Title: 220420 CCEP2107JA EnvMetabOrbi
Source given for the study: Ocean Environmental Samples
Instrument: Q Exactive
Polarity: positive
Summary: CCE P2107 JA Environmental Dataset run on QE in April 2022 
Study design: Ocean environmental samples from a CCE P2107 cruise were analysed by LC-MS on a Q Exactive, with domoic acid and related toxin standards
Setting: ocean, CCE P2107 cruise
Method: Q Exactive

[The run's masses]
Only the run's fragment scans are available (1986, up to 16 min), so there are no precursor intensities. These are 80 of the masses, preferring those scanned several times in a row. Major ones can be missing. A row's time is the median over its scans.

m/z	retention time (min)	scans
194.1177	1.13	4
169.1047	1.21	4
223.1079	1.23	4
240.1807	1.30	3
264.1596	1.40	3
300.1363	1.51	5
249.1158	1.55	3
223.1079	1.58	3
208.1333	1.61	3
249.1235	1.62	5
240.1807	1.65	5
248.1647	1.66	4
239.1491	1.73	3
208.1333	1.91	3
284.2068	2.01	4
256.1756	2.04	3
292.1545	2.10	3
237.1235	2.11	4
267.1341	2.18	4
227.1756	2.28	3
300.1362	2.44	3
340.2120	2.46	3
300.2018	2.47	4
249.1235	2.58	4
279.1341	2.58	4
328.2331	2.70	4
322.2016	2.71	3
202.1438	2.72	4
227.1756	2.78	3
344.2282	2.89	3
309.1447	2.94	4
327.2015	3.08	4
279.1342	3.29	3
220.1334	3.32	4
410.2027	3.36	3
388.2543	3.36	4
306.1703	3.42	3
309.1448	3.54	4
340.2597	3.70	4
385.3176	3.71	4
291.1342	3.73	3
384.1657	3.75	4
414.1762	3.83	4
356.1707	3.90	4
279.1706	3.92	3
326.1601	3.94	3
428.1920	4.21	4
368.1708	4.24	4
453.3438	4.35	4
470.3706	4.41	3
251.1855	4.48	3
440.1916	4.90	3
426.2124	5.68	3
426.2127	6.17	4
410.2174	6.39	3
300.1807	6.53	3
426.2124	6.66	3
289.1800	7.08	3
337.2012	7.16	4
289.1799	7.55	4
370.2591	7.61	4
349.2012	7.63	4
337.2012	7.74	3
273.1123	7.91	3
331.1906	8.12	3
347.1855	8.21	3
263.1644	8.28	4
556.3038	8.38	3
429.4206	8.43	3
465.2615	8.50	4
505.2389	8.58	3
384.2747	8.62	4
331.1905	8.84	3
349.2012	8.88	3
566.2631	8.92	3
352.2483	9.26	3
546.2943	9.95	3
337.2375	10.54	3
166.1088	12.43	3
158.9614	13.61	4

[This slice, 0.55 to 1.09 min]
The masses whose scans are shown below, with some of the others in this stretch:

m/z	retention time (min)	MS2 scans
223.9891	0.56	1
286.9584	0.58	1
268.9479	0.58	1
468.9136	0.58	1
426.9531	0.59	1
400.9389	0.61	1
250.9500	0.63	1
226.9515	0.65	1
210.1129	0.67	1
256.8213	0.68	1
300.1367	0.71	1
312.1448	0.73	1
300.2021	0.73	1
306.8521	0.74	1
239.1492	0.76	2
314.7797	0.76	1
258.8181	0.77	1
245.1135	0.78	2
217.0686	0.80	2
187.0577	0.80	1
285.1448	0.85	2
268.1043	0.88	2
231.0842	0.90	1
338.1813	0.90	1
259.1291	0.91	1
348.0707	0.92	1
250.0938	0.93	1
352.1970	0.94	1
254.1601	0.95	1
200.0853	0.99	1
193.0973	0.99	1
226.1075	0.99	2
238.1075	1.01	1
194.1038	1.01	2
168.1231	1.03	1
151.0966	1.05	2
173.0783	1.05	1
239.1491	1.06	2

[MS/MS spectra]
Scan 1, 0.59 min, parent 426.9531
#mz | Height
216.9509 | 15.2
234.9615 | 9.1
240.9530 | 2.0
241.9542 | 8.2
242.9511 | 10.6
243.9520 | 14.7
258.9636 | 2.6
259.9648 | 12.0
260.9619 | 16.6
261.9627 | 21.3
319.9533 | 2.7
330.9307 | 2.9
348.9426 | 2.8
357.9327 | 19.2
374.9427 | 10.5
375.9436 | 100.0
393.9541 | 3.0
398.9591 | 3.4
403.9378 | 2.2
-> Reads as inorganic or metal-containing ion.

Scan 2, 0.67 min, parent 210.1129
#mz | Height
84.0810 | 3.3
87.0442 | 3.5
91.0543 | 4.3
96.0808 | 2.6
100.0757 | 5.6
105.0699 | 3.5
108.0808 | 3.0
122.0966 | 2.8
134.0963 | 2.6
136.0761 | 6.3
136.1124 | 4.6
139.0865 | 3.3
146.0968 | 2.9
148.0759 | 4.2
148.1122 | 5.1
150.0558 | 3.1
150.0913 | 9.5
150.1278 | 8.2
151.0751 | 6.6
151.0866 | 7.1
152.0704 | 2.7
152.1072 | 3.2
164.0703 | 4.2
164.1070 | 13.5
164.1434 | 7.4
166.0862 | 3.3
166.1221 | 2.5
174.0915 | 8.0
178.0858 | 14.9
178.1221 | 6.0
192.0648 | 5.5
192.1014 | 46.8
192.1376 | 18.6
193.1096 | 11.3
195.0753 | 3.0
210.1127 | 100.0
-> Ion C11H16NO3+, likely [M+H]+ of C11H15NO3; structure open.
Peak assignments:
- 210.1127 C11H16NO3+ (precursor)
- 193.1096 C11H15NO2+•
- 192.1014 C11H14NO2+ (H2O lost)
- 178.0858 C10H12NO2+ (CH4O lost)
- 174.0915 C11H12NO+ (2 H2O lost)
- 166.1221 C10H16NO+ (CO2 lost)
- 166.0862 C9H12NO2+ (C2H4O lost)
- 164.1070 C10H14NO+ (CH2O2 lost)
- 164.0703 C9H10NO2+ (C2H6O lost)
- 152.1072 C9H14NO+ (C2H2O2 lost)
- 152.0704 C8H10NO2+ (C3H6O lost)
- 151.0751 C9H11O2+ (C2H5NO lost)
- 150.0913 C9H12NO+ (C2H4O2 lost)
- 150.0558 C8H8NO2+ (C3H8O lost)
- 148.1122 C10H14N+ (CH2O3 lost)
- 148.0759 C9H10NO+ (C2H6O2 lost)
- 146.0968 C10H12N+ (CH2O2 + H2O lost)
- 136.1124 C9H14N+ (C2H2O3 lost)
- 136.0761 C8H10NO+ (C3H6O2 lost)
- 134.0963 C9H12N+ (C2H4O3 lost)
- 122.0966 C8H12N+ (C3H4O3 lost)
- 108.0808 C7H10N+ (C4H6O3 lost)
- 105.0699 C8H9+ (C3H7NO3 lost)
- 100.0757 C5H10NO+ (C6H6O2 lost)
- 96.0808 C6H10N+ (C5H6O3 lost)
- 91.0543 C7H7+ (C4H9NO3 lost)
- 87.0442 C4H7O2+ (C7H9NO lost)
- 84.0810 C5H10N+ (C6H6O3 lost)

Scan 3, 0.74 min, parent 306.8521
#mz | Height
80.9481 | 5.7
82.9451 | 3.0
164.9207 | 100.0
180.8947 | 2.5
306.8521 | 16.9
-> Reads as inorganic or metal-containing ion.

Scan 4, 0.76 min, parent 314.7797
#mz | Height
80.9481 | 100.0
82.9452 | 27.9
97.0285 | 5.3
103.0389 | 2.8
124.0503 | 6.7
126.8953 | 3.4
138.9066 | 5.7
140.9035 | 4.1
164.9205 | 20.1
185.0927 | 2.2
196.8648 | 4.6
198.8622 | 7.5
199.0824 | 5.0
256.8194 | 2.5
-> Reads as inorganic or metal-containing ion.

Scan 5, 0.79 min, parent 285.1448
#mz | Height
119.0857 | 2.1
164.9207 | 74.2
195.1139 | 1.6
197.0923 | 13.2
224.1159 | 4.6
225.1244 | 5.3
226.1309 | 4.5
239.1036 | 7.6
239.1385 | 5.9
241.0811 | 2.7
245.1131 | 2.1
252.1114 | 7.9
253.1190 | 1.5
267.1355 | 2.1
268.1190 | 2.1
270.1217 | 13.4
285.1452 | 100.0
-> Likely Palythene, CC=CNC1=C(OC)C(=NCC(=O)O)CC(O)(CO)C1 (C13H20N2O5, [M+H]+).

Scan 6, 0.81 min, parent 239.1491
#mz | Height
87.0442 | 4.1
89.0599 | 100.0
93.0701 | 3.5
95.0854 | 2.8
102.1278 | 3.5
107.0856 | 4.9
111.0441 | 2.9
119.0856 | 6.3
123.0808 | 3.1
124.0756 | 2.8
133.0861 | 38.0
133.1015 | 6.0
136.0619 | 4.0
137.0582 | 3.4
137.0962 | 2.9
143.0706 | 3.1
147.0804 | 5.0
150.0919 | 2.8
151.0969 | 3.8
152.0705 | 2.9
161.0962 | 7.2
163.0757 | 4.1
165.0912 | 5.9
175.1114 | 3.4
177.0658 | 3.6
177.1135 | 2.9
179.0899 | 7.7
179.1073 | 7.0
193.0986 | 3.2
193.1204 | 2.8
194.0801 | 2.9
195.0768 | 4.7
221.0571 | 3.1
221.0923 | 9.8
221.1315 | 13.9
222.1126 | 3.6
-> Small ions: 89.0599 C4H9O2+. Commonly read as 89.0599 (polyethylene glycol unit), though other structures fit. Tentative formulas, best first: C10H23O6+, score 0.41.

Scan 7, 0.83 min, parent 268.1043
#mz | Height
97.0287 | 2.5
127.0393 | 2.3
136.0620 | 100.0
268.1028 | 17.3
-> Likely Adenosine, Nc1ncnc2c1ncn2C1OC(CO)C(O)C1O (C10H13N5O4, [M+H]+).
Peak assignments:
- 268.1028 C10H14N5O4+ (precursor)
- 136.0620 C5H6N5+ protonated adenine
Candidates for C10H13N5O4 [M+H]+, with the chance of each:
- Adenosine, Nc1ncnc2c1ncn2C1OC(CO)C(O)C1O, p=0.81
- not listed, p=0.19

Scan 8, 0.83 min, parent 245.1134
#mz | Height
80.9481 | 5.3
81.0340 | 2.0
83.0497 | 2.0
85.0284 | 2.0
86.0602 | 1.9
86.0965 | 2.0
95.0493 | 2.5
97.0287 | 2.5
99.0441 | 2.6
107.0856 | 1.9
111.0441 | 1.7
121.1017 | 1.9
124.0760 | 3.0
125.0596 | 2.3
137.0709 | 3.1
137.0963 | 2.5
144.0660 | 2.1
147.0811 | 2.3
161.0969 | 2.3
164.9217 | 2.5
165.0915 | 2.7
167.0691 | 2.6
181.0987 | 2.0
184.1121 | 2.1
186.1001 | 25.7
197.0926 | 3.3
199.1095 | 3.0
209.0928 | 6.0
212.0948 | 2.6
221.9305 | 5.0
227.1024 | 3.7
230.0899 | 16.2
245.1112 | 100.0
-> Mass differences fit H2O to 227.1024, 2 H2O to 209.0928. Small ions: 165.0915 C10H13O2+, 144.0660 C6H10NO3+, 137.0963 C9H13O+, 137.0709 C7H9N2O+, 125.0596 C7H9O2+, 124.0760 C7H10NO+, 111.0441 C6H7O2+, 107.0856 C8H11+, 99.0441 C5H7O2+, 97.0287 C5H5O2+, 95.0493 C6H7O+, 86.0965 C5H12N+, 86.0602 C4H8NO+, 85.0284 C4H5O2+, 83.0497 C5H7O+, 81.0340 C5H5O+.

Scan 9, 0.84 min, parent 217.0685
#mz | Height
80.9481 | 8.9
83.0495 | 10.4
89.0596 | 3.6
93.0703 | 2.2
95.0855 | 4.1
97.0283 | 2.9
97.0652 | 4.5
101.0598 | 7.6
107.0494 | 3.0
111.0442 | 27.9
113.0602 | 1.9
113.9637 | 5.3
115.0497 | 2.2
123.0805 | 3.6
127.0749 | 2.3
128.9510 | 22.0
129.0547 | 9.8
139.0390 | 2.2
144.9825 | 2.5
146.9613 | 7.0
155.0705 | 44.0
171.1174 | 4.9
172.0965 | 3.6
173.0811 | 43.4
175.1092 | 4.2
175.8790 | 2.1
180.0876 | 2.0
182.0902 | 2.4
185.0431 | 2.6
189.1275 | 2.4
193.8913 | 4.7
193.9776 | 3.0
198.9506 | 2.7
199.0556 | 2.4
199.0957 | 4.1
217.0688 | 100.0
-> Ion formula C7H14NaO6+; adduct and structure open. This scan alone may not settle the call.

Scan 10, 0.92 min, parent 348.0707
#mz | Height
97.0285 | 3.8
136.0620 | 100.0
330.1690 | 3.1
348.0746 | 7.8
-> Likely adenosine 5'-monophosphate, Nc1ncnc2c1ncn2C1OC(COP(=O)(O)O)C(O)C1O (C10H14N5O7P, [M+H]+). Likely class: Purine nucleotides.
Peak assignments:
- 348.0746 C10H15N5O7P+ (precursor)
- 136.0620 C5H6N5+ protonated adenine
Candidates for C10H14N5O7P [M+H]+, with the chance of each:
- adenosine 5'-monophosphate, Nc1ncnc2c1ncn2C1OC(COP(=O)(O)O)C(O)C1O, p=0.77
- 2'-Adenylic acid, Nc1ncnc2c1ncn2C1OC(CO)C(O)C1OP(=O)(O)O, p=0.05
- 3'-AMP, Nc1ncnc2c1ncn2C1OC(CO)C(OP(=O)(O)O)C1O, p=0.04
- 7-(5-O-phosphono-ribofuranosyl)-7H-purin-2-amine, N=c1nc2ncn(C3OC(COP(=O)(O)O)C(O)C3O)c2c[nH]1, p=0.03
- not listed, p=0.11

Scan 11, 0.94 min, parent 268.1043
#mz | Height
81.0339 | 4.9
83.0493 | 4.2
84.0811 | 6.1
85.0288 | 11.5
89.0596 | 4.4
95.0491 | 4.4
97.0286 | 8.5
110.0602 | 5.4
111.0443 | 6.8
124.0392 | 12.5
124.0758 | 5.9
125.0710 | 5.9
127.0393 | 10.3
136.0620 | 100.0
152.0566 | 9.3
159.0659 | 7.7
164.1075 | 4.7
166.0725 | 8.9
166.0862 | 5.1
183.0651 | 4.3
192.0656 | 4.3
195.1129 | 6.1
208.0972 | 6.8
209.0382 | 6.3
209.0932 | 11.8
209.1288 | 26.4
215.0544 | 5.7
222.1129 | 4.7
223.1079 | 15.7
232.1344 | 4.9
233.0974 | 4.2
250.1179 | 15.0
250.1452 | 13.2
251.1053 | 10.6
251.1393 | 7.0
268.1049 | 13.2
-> Best ion formula, uncertain: C10H14N5O4+.
Peak assignments:
- 268.1049 C10H14N5O4+ (precursor)
- 166.0725 C6H8N5O+ (C4H6O3 lost)
- 152.0566 C5H6N5O+ (C5H8O3 lost)
- 136.0620 C5H6N5+ (C5H8O4 lost)
- 127.0393 C6H7O3+ (C4H7N5O lost)
- 125.0710 C6H9N2O+ (C4H5N3O3 lost)
- 124.0758 C7H10NO+ (C3H4N4O3 lost)
- 124.0392 C6H6NO2+ (C4H8N4O2 lost)
- 111.0443 C6H7O2+ (C4H7N5O2 lost)
- 110.0602 C6H8NO+ (C4H6N4O3 lost)
- 97.0286 C5H5O2+ (C5H9N5O2 lost)
- 95.0491 C6H7O+ (C4H7N5O3 lost)
- 89.0596 C4H9O2+ (C6H5N5O2 lost)
- 85.0288 C4H5O2+ (C6H9N5O2 lost)
- 84.0811 C5H10N+ (C5H4N4O4 lost)
- 83.0493 C5H7O+ (C5H7N5O3 lost)
- 81.0339 C5H5O+ (C5H9N5O3 lost)
Candidates for C10H13N5O4 [M+H]+, with the chance of each:
- 2-(hydroxymethyl)-5-(2-imino-1H-purin-9-yl)oxolane-3,4-diol, N=c1nc2c(c[nH]1)ncn2C1OC(CO)C(O)C1O, p=0.14
- Adenosine, Nc1ncnc2c1ncn2C1OC(CO)C(O)C1O, p=0.06
- not listed, p=0.80

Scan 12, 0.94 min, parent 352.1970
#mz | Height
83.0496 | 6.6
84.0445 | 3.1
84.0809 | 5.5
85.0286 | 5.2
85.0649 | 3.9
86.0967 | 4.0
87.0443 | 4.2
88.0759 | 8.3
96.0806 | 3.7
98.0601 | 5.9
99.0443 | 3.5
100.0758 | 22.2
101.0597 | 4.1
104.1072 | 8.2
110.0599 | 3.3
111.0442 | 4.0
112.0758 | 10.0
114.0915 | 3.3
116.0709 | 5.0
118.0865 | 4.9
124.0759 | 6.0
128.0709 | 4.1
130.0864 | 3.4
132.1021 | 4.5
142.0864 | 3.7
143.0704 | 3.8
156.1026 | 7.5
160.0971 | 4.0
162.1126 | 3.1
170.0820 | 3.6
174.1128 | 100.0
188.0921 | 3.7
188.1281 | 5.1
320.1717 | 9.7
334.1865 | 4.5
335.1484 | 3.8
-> Ion formula C15H30NO8+; adduct and structure open. Likely class: Organooxygen compounds.
Peak assignments:
- 334.1865 C15H28NO7+ (H2O lost)
- 320.1717 C14H26NO7+ (CH4O lost)
- 188.1281 C9H18NO3+ (C6H12O5 lost)
- 174.1128 C8H16NO3+ (C7H14O5 lost)
- 160.0971 C7H14NO3+ (C8H16O5 lost)
- 156.1026 C8H14NO2+ (C7H16O6 lost)
- 132.1021 C6H14NO2+
- 128.0709 C6H10NO2+
- 124.0759 C7H10NO+
- 118.0865 C5H12NO2+
- 116.0709 C5H10NO2+
- 112.0758 C6H10NO+
- 111.0442 C6H7O2+
- 104.1072 C5H14NO+
- 101.0597 C5H9O2+
- 100.0758 C5H10NO+
- 98.0601 C5H8NO+
- 88.0759 C4H10NO+
- 87.0443 C4H7O2+
- 85.0286 C4H5O2+
- 84.0809 C5H10N+
- 83.0496 C5H7O+

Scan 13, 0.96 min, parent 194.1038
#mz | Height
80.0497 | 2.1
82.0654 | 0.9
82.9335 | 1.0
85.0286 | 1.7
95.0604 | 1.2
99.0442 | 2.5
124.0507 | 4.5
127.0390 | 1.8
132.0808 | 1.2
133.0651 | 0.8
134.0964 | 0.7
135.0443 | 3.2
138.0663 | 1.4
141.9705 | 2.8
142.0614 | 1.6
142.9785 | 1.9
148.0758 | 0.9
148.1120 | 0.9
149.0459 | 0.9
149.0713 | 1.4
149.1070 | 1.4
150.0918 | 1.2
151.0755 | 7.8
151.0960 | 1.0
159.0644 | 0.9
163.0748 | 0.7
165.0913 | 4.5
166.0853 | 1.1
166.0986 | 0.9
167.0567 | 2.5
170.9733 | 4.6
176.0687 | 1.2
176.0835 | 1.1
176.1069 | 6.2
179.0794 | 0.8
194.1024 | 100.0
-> Best ion formula, uncertain: C8H12N5O+. This scan alone may not settle the call.

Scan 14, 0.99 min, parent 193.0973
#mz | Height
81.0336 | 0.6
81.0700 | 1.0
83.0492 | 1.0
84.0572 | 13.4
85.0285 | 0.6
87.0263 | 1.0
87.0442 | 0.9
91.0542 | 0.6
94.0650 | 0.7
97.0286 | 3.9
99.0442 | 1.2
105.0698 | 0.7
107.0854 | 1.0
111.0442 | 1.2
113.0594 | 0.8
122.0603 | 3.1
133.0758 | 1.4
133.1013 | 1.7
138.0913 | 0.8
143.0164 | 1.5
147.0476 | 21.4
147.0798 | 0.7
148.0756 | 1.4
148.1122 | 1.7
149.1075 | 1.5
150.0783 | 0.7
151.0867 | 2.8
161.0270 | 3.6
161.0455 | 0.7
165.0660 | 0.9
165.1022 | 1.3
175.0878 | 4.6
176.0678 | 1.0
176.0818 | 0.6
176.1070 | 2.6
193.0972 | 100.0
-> Best ion formula, uncertain: C10H13N2O2+.

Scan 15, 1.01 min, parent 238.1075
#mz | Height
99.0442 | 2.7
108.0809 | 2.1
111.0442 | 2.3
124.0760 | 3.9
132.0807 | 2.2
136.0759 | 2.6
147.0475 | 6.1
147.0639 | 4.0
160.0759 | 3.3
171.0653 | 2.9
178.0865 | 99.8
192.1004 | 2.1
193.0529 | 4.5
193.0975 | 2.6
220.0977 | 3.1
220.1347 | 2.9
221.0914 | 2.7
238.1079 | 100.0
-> Ion C12H16NO4+, likely [M+H]+ of C12H15NO4; structure open.
Peak assignments:
- 238.1079 C12H16NO4+ (precursor)
- 178.0865 C10H12NO2+ (C2H4O2 lost)

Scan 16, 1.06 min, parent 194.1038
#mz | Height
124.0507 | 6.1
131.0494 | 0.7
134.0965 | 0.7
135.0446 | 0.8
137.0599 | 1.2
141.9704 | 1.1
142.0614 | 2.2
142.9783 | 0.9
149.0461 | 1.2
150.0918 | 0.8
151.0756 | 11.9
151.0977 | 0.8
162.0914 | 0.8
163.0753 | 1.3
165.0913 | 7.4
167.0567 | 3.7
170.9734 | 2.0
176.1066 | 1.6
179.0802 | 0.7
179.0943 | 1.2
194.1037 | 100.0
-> Ion C8H12N5O+, likely [M+H]+ of C8H11N5O; structure open.

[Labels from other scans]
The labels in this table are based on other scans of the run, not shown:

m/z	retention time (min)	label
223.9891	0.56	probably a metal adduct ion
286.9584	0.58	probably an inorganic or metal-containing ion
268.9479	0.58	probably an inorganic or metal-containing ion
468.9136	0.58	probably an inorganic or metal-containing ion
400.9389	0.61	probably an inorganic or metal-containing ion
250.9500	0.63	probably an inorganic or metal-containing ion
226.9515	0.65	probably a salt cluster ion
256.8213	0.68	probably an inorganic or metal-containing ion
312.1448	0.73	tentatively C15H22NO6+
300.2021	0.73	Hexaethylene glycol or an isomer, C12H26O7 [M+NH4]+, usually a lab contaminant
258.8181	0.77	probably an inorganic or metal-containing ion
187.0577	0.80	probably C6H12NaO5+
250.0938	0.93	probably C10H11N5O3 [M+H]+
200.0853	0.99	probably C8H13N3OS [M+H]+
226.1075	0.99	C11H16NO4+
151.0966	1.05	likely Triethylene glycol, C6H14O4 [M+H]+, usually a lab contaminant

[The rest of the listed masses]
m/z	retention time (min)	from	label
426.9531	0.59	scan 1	probably an inorganic or metal-containing ion
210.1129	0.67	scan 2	probably C11H15NO3 [M+H]+
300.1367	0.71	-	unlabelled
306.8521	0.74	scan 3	probably an inorganic or metal-containing ion
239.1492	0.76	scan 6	unlabelled
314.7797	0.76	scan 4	probably an inorganic or metal-containing ion
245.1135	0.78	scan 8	unlabelled
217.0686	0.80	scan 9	probably C7H14NaO6+
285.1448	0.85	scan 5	likely Palythene, C13H20N2O5 [M+H]+
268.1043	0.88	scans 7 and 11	likely Adenosine, C10H13N5O4 [M+H]+
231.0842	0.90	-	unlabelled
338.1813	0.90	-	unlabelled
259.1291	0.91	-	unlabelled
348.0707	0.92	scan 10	likely adenosine 5'-monophosphate, C10H14N5O7P [M+H]+
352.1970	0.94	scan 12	C15H30NO8+
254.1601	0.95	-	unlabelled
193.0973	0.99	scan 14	tentatively C10H13N2O2+
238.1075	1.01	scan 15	probably C12H15NO4 [M+H]+
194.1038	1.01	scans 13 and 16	probably C8H11N5O [M+H]+
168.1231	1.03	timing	probably [M+NH4]+ of the molecule that gives 151.0966 (likely Triethylene glycol), usually a lab contaminant
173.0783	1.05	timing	probably [M+Na]+ of the molecule that gives 151.0966 (likely Triethylene glycol), usually a lab contaminant
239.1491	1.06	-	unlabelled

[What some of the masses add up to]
- At 1.05 min, 3 masses probably come from one molecule, likely Triethylene glycol (C6H14O4), usually a lab contaminant: 151.0966 [M+H]+, 173.0783 [M+Na]+ and 168.1231 [M+NH4]+.